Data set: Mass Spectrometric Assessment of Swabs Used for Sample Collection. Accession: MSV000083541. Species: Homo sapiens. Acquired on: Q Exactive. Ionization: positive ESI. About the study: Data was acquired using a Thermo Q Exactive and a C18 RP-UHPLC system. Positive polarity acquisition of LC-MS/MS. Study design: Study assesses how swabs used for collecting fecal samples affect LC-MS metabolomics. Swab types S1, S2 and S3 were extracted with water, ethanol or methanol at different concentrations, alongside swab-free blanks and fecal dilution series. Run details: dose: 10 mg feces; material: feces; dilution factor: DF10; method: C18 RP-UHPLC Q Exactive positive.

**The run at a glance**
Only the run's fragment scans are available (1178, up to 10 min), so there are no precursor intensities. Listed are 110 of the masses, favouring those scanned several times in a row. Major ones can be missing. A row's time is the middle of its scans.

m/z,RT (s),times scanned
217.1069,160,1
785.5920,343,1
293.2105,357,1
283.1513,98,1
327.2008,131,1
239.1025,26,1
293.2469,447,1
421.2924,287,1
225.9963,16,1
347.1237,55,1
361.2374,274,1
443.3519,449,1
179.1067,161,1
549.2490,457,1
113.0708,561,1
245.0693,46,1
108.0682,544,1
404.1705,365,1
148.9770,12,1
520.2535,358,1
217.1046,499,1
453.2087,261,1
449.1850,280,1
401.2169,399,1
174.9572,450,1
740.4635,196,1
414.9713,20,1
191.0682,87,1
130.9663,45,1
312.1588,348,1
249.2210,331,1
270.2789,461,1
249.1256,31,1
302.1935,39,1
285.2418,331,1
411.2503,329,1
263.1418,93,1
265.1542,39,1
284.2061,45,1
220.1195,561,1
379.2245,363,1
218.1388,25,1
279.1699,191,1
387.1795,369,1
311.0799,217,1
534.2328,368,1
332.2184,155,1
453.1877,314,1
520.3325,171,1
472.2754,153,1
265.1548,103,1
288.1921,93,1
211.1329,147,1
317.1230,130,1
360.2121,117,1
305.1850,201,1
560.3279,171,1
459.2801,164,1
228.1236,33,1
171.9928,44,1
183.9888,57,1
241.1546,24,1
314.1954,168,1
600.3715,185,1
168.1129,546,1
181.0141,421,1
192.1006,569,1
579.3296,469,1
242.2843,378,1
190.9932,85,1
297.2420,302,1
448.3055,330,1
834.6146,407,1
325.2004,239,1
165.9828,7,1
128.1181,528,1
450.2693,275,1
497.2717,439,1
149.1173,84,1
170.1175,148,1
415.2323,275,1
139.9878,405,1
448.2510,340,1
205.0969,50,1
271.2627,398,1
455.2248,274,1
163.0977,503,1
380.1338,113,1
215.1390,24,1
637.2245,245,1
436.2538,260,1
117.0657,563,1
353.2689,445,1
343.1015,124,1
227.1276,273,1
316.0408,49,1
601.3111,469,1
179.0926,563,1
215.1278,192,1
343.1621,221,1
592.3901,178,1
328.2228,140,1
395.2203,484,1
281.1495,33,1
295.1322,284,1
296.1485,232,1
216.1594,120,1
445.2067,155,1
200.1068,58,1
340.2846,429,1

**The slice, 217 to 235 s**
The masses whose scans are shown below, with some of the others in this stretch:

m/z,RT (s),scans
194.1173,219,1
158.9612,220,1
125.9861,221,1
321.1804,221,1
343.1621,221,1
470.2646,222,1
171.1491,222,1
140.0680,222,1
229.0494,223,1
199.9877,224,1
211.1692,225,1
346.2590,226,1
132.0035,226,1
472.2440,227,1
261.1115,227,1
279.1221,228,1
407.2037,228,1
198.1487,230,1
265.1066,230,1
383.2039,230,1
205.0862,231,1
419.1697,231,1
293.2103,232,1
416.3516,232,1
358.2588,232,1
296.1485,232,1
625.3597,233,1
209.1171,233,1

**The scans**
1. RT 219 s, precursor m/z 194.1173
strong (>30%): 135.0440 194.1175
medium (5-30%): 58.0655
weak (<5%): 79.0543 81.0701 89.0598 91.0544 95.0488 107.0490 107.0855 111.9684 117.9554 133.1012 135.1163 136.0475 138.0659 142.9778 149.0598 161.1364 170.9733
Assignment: Tentatively (4-carboxyphenyl)methyl-trimethylazanium, C[N+](C)(C)Cc1ccc(C(=O)O)cc1 or a related isomer (C11H16NO2, [M]+).
Ranked candidates for C11H16NO2 [M]+:
(4-carboxyphenyl)methyl-trimethylazanium, C[N+](C)(C)Cc1ccc(C(=O)O)cc1, p=0.48
(3-carboxyphenyl)methyl-trimethylazanium, C[N+](C)(C)Cc1cccc(C(=O)O)c1, p=0.06
not listed, p=0.46
Peaks:
58.0655: C3H8N+
135.0440: C8H7O2+ (C3H9N lost)
194.1175: C11H16NO2+ precursor

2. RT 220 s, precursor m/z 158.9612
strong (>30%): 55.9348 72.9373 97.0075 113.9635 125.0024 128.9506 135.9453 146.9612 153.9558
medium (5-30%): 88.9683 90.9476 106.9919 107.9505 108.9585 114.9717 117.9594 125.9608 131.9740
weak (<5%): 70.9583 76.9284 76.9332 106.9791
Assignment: Reads as inorganic or metal-containing ion.

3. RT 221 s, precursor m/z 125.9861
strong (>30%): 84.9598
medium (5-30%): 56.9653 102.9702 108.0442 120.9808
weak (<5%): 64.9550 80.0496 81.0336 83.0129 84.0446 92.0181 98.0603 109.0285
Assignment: Likely calcium adduct ion: CaC3H4NO2+.

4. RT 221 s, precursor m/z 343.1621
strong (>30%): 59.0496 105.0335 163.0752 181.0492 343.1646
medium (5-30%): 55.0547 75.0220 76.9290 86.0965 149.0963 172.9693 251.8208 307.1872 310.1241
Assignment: Ion C17H24N2NaO4+, likely [M+Na]+ of C17H24N2O4; structure open. This ion alone may not settle the call.
Peaks:
55.0547: C4H7+
59.0496: C3H7O+
86.0965: C5H12N+
105.0335: C7H5O+
149.0963: C10H13O+
163.0752: C10H11O2+
181.0492: C9H9O4+
343.1646: C17H24N2NaO4+ precursor

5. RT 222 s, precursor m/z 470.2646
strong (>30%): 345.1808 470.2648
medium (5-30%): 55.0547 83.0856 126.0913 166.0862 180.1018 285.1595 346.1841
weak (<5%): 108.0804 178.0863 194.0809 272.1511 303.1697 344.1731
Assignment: Tentative composition C26H36N3O5+. Possibly formed in the source.
Peaks:
55.0547: C4H7+
83.0856: C6H11+
126.0913: C7H12NO+
166.0862: C9H12NO2+
180.1018: C10H14NO2+
194.0809: C10H12NO3+
285.1595: C17H21N2O2+
345.1808: C19H25N2O4+
470.2648: C26H36N3O5+ precursor

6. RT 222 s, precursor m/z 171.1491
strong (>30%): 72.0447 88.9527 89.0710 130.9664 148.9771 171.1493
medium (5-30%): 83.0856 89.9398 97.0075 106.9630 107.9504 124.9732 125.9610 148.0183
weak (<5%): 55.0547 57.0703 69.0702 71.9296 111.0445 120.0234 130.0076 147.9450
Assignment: Tentative composition C9H19N2O+. Some main peaks are unassigned, so the spectrum may be mixed.

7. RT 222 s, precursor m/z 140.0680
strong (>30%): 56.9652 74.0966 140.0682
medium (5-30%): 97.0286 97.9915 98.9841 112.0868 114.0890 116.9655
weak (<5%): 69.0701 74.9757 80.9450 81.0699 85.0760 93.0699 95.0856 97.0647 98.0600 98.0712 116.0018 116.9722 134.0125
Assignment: Tentative composition C5H11NNaO2+. The call may need more than this one scan. Some main peaks are unassigned, so the spectrum may be mixed.

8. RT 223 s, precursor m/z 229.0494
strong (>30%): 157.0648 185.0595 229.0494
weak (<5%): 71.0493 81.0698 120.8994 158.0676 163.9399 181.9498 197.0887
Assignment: [M+H]+ of C13H8O4; best candidate, uncertain: Urolithin, O=c1oc2cc(O)ccc2c2ccc(O)cc12.
Ranked candidates for C13H8O4 [M+H]+:
Urolithin, O=c1oc2cc(O)ccc2c2ccc(O)cc12, p=0.53
benzo[f][2]benzofuran-4-yl hydrogen carbonate, O=C(O)Oc1c2ccccc2cc2cocc12, p=0.03
not listed, p=0.44
Peaks:
157.0648: C11H9O+ (C2O3 lost)
185.0595: C12H9O2+ (CO2 lost)
229.0494: C13H9O4+ precursor

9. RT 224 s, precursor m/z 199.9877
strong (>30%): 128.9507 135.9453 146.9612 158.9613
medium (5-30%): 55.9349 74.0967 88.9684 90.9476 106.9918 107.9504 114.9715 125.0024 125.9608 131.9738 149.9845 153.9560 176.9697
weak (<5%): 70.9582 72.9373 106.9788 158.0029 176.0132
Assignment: Reads as inorganic or metal-containing ion.

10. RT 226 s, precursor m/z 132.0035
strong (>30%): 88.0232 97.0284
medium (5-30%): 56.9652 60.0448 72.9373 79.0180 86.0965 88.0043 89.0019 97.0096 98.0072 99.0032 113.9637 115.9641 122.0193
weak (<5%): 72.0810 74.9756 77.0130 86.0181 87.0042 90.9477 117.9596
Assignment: No annotation.

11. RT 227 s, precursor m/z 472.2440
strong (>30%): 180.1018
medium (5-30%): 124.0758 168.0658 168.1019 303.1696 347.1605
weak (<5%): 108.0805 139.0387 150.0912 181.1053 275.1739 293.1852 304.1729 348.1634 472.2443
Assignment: Candidate ion formulas, none certain: C25H34N3O6+ 0.53. The first would be C25H33N3O6 as [M+H]+. If C25H34N3O6+: fragment formulas: 347.1605 C18H23N2O5+, 303.1696 C17H23N2O3+, 293.1852 C16H25N2O3+, 180.1018 C10H14NO2+, 168.1019 C9H14NO2+, 168.0658 C8H10NO3+, 124.0758 C7H10NO+.

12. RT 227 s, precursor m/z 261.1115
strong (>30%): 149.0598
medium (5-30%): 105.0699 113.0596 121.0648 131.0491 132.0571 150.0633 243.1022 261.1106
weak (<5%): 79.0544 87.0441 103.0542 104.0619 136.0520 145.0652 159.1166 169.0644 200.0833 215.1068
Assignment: The ion is C15H17O4+. Class: Prenol lipids.
Peaks:
105.0699: C8H9+
113.0596: C6H9O2+
121.0648: C8H9O+
131.0491: C9H7O+
132.0571: C9H8O+•
145.0652: C10H9O+
149.0598: C9H9O2+
243.1022: C15H15O3+ (H2O lost)
261.1106: C15H17O4+ precursor

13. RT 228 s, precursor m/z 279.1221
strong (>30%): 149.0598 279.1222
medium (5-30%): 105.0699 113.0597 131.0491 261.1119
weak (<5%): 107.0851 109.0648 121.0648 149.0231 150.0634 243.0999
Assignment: Ion C15H19O5+, likely [M+H]+ of C15H18O5; structure open.
Ranked candidates for C15H18O5 [M+H]+:
CC(CC(=O)CC(C)c1ccc(C(=O)O)cc1)C(=O)O (in silico), p=0.15
not listed, p=0.85
Peaks:
105.0699: C8H9+
113.0597: C6H9O2+
131.0491: C9H7O+
149.0598: C9H9O2+
261.1119: C15H17O4+ (H2O lost)
279.1222: C15H19O5+ precursor

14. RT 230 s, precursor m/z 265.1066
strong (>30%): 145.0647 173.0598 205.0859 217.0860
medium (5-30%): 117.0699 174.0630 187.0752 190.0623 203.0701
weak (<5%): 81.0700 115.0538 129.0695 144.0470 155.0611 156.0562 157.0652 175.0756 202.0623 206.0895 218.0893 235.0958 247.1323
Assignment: Tentatively COc1cc(C2OCC3C(O)OCC23)cc(OC)c1O or a related isomer (C14H18O6, [M+H-H2O]+).
Ranked candidates:
COc1cc(C2OCC3C(O)OCC23)cc(OC)c1O as [M+H-H2O]+, p=0.49
COC(=O)C=CC=Cc1cc(OC)c(O)c(OC)c1 as [M+H]+, p=0.06
not listed, p=0.45
Peaks:
117.0699: C9H9+
145.0647: C10H9O+
173.0598: C11H9O2+ (C3H8O3 lost)
187.0752: C12H11O2+ (C2H6O3 lost)
190.0623: C11H10O3+•
203.0701: C12H11O3+ (C2H6O2 lost)
205.0859: C12H13O3+ (C2H4O2 lost)
217.0860: C13H13O3+ (CH4O2 lost)
235.0958: C13H15O4+ (CH2O lost)

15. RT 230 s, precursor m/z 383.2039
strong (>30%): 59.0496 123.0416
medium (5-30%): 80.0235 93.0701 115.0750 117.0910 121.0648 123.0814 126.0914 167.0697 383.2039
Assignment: Tentative composition C18H32NaO7+. This ion alone may not settle the call.
Peaks:
59.0496: C3H7O+
93.0701: C7H9+
115.0750: C6H11O2+
117.0910: C6H13O2+
121.0648: C8H9O+
123.0416: C5H8NaO2+
123.0814: C8H11O+
167.0697: C9H11O3+
383.2039: C18H32NaO7+ precursor

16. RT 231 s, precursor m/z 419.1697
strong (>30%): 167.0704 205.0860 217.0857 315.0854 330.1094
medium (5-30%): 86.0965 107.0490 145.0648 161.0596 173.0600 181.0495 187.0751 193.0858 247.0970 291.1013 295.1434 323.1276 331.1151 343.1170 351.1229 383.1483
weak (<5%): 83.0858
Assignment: Likely syringaresinol, COc1cc(C2OCC3C(c4cc(OC)c(O)c(OC)c4)OCC23)cc(OC)c1O or a close isomer (C22H26O8, [M+H]+).
Ranked candidates for C22H26O8 [M+H]+:
syringaresinol, COc1cc(C2OCC3C(c4cc(OC)c(O)c(OC)c4)OCC23)cc(OC)c1O, p=0.47
not listed, p=0.53
Peaks:
83.0858: C6H11+
107.0490: C7H7O+
145.0648: C10H9O+
161.0596: C10H9O2+
167.0704: C9H11O3+
173.0600: C11H9O2+
181.0495: C9H9O4+
187.0751: C12H11O2+
193.0858: C11H13O3+
205.0860: C12H13O3+
217.0857: C13H13O3+
247.0970: C14H15O4+
291.1013: C19H15O3+
315.0854: C17H15O6+
323.1276: C20H19O4+
330.1094: C18H18O6+•
343.1170: C19H19O6+ (C3H8O2 lost)
351.1229: C21H19O5+
383.1483: C22H23O6+ (2 H2O lost)

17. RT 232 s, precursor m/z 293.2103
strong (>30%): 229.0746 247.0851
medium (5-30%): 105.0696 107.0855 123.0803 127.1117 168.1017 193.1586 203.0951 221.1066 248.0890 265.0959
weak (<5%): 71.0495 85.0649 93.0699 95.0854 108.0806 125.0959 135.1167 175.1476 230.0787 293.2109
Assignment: The ion is C18H29O3+. This scan alone may not settle the call. Some main peaks are unassigned, so the spectrum may be mixed.

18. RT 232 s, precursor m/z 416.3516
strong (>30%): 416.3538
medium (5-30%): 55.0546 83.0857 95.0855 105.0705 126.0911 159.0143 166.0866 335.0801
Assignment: Tentative composition C27H46NO2+.
Ranked candidates for C27H45NO2 [M+H]+:
CC(C)CCCC(C)C1CCC2C3CCC4CC(=NO)C5OC5C4(C)C3CCC12C, p=0.13
[(Z)-octadec-9-enyl] 4-(dimethylamino)benzoate, CCCCCCCCC=CCCCCCCCCOC(=O)c1ccc(N(C)C)cc1, p=0.04
not listed, p=0.83
Peaks:
55.0546: C4H7+
83.0857: C6H11+
95.0855: C7H11+
105.0705: C8H9+
126.0911: C7H12NO+
166.0866: C9H12NO2+
416.3538: C27H46NO2+ precursor

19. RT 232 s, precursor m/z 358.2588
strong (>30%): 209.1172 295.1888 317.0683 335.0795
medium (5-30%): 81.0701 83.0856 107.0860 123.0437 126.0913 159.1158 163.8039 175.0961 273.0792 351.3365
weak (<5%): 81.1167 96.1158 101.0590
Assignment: Small ions: 126.0913 C7H12NO+, 107.0860 C8H11+, 83.0856 C6H11+, 81.0701 C6H9+.

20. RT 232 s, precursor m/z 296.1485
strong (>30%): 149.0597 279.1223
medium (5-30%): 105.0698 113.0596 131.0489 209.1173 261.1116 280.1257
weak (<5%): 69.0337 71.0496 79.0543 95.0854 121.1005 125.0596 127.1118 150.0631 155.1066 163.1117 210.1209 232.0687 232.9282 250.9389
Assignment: Comes out with scan 13, and together they fit one molecule, C15H18O5, as [M+H]+ there and [M+NH4]+ here. The ion is then C15H22NO5+.
Ranked candidates for C15H18O5 [M+NH4]+:
CC(CC(=O)CC(C)c1ccc(C(=O)O)cc1)C(=O)O (in silico), p=0.12
not listed, p=0.88
Peaks:
105.0698: C8H9+
113.0596: C6H9O2+
131.0489: C9H7O+
149.0597: C9H9O2+
209.1173: C12H17O3+ (C3H5NO2 lost)
261.1116: C15H17O4+ (H2O + NH3 lost)
279.1223: C15H19O5+ (NH3 lost)

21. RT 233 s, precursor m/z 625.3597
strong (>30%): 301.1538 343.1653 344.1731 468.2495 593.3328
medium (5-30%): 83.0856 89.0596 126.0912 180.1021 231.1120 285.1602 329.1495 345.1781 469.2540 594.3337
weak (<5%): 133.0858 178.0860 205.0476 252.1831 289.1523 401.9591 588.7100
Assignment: Ion C34H49N4O7+, likely [M+H]+ of C34H48N4O7; structure open. Class: Tetrapyrroles and derivatives.
Peaks:
83.0856: C6H11+
126.0912: C7H12NO+
178.0860: C10H12NO2+
180.1021: C10H14NO2+
231.1120: C13H15N2O2+
285.1602: C17H21N2O2+
301.1538: C17H21N2O3+
329.1495: C18H21N2O4+
343.1653: C19H23N2O4+
344.1731: C19H24N2O4+•
468.2495: C26H34N3O5+
593.3328: C33H45N4O6+ (CH4O lost)

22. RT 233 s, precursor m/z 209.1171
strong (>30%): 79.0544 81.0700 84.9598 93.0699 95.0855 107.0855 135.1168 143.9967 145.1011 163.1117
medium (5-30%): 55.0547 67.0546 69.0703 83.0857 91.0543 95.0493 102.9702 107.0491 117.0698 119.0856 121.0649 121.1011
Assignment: The ion is C12H17O3+.
Peaks:
55.0547: C4H7+
67.0546: C5H7+
69.0703: C5H9+
79.0544: C6H7+
81.0700: C6H9+
83.0857: C6H11+
91.0543: C7H7+
93.0699: C7H9+
95.0493: C6H7O+
95.0855: C7H11+
107.0491: C7H7O+
107.0855: C8H11+
117.0698: C9H9+ (C3H8O3 lost)
119.0856: C9H11+ (C3H6O3 lost)
121.0649: C8H9O+ (C4H8O2 lost)
121.1011: C9H13+ (C3H4O3 lost)
135.1168: C10H15+ (C2H2O3 lost)
145.1011: C11H13+ (CH2O2 + H2O lost)
163.1117: C11H15O+ (CH2O2 lost)

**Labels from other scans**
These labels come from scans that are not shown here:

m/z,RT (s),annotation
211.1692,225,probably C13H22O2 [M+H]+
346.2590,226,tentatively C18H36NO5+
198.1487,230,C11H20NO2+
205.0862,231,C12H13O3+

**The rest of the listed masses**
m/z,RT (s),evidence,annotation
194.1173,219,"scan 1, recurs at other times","tentatively (4-carboxyphenyl)methyl-trimethylazanium or an isomer, C11H16NO2 [M]+, usually a lab contaminant (perhaps background, or a peak's tail)"
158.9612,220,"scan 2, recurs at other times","probably an inorganic or metal-containing ion (perhaps background, or a peak's tail)"
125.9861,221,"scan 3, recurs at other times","probably a calcium adduct ion (perhaps background, or a peak's tail)"
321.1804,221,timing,probably [M+H]+ of the molecule that gives 343.1621 (C17H24N2O4)
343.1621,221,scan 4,probably C17H24N2O4 [M+Na]+
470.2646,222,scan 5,tentatively C26H36N3O5+
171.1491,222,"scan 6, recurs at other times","tentatively C9H19N2O+ (the spectrum may be mixed) (perhaps background, or a peak's tail)"
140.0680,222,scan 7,tentatively C5H11NNaO2+ (the spectrum may be mixed)
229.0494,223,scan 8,"tentatively Urolithin, C13H8O4 [M+H]+"
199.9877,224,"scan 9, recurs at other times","probably an inorganic or metal-containing ion (perhaps background, or a peak's tail)"
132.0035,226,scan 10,not assigned
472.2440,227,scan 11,not assigned
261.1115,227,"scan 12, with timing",probably [M+H-H2O]+ of the molecule that gives 279.1221 (C15H18O5)
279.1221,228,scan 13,probably C15H18O5 [M+H]+
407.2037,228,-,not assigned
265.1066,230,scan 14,"tentatively COc1cc(C2OCC3C(O)OCC23)cc(OC)c1O or an isomer, C14H18O6 [M+H-H2O]+"
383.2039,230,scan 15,tentatively C18H32NaO7+
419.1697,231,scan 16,"likely syringaresinol or an isomer, C22H26O8 [M+H]+"
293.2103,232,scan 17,probably C18H29O3+ (the spectrum may be mixed)
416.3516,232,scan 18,tentatively C27H46NO2+
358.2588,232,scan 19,not assigned
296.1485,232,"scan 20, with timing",probably [M+NH4]+ of the molecule that gives 279.1221 (C15H18O5)
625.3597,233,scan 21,probably C34H48N4O7 [M+H]+
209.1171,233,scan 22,C12H17O3+

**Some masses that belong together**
- At 221 s, 2 masses probably come from one molecule, C17H24N2O4: 343.1621 [M+Na]+ and 321.1804 [M+H]+.
- At 228 s, 3 masses probably come from one molecule, C15H18O5: 279.1221 [M+H]+, 296.1485 [M+NH4]+ and 261.1115 [M+H-H2O]+.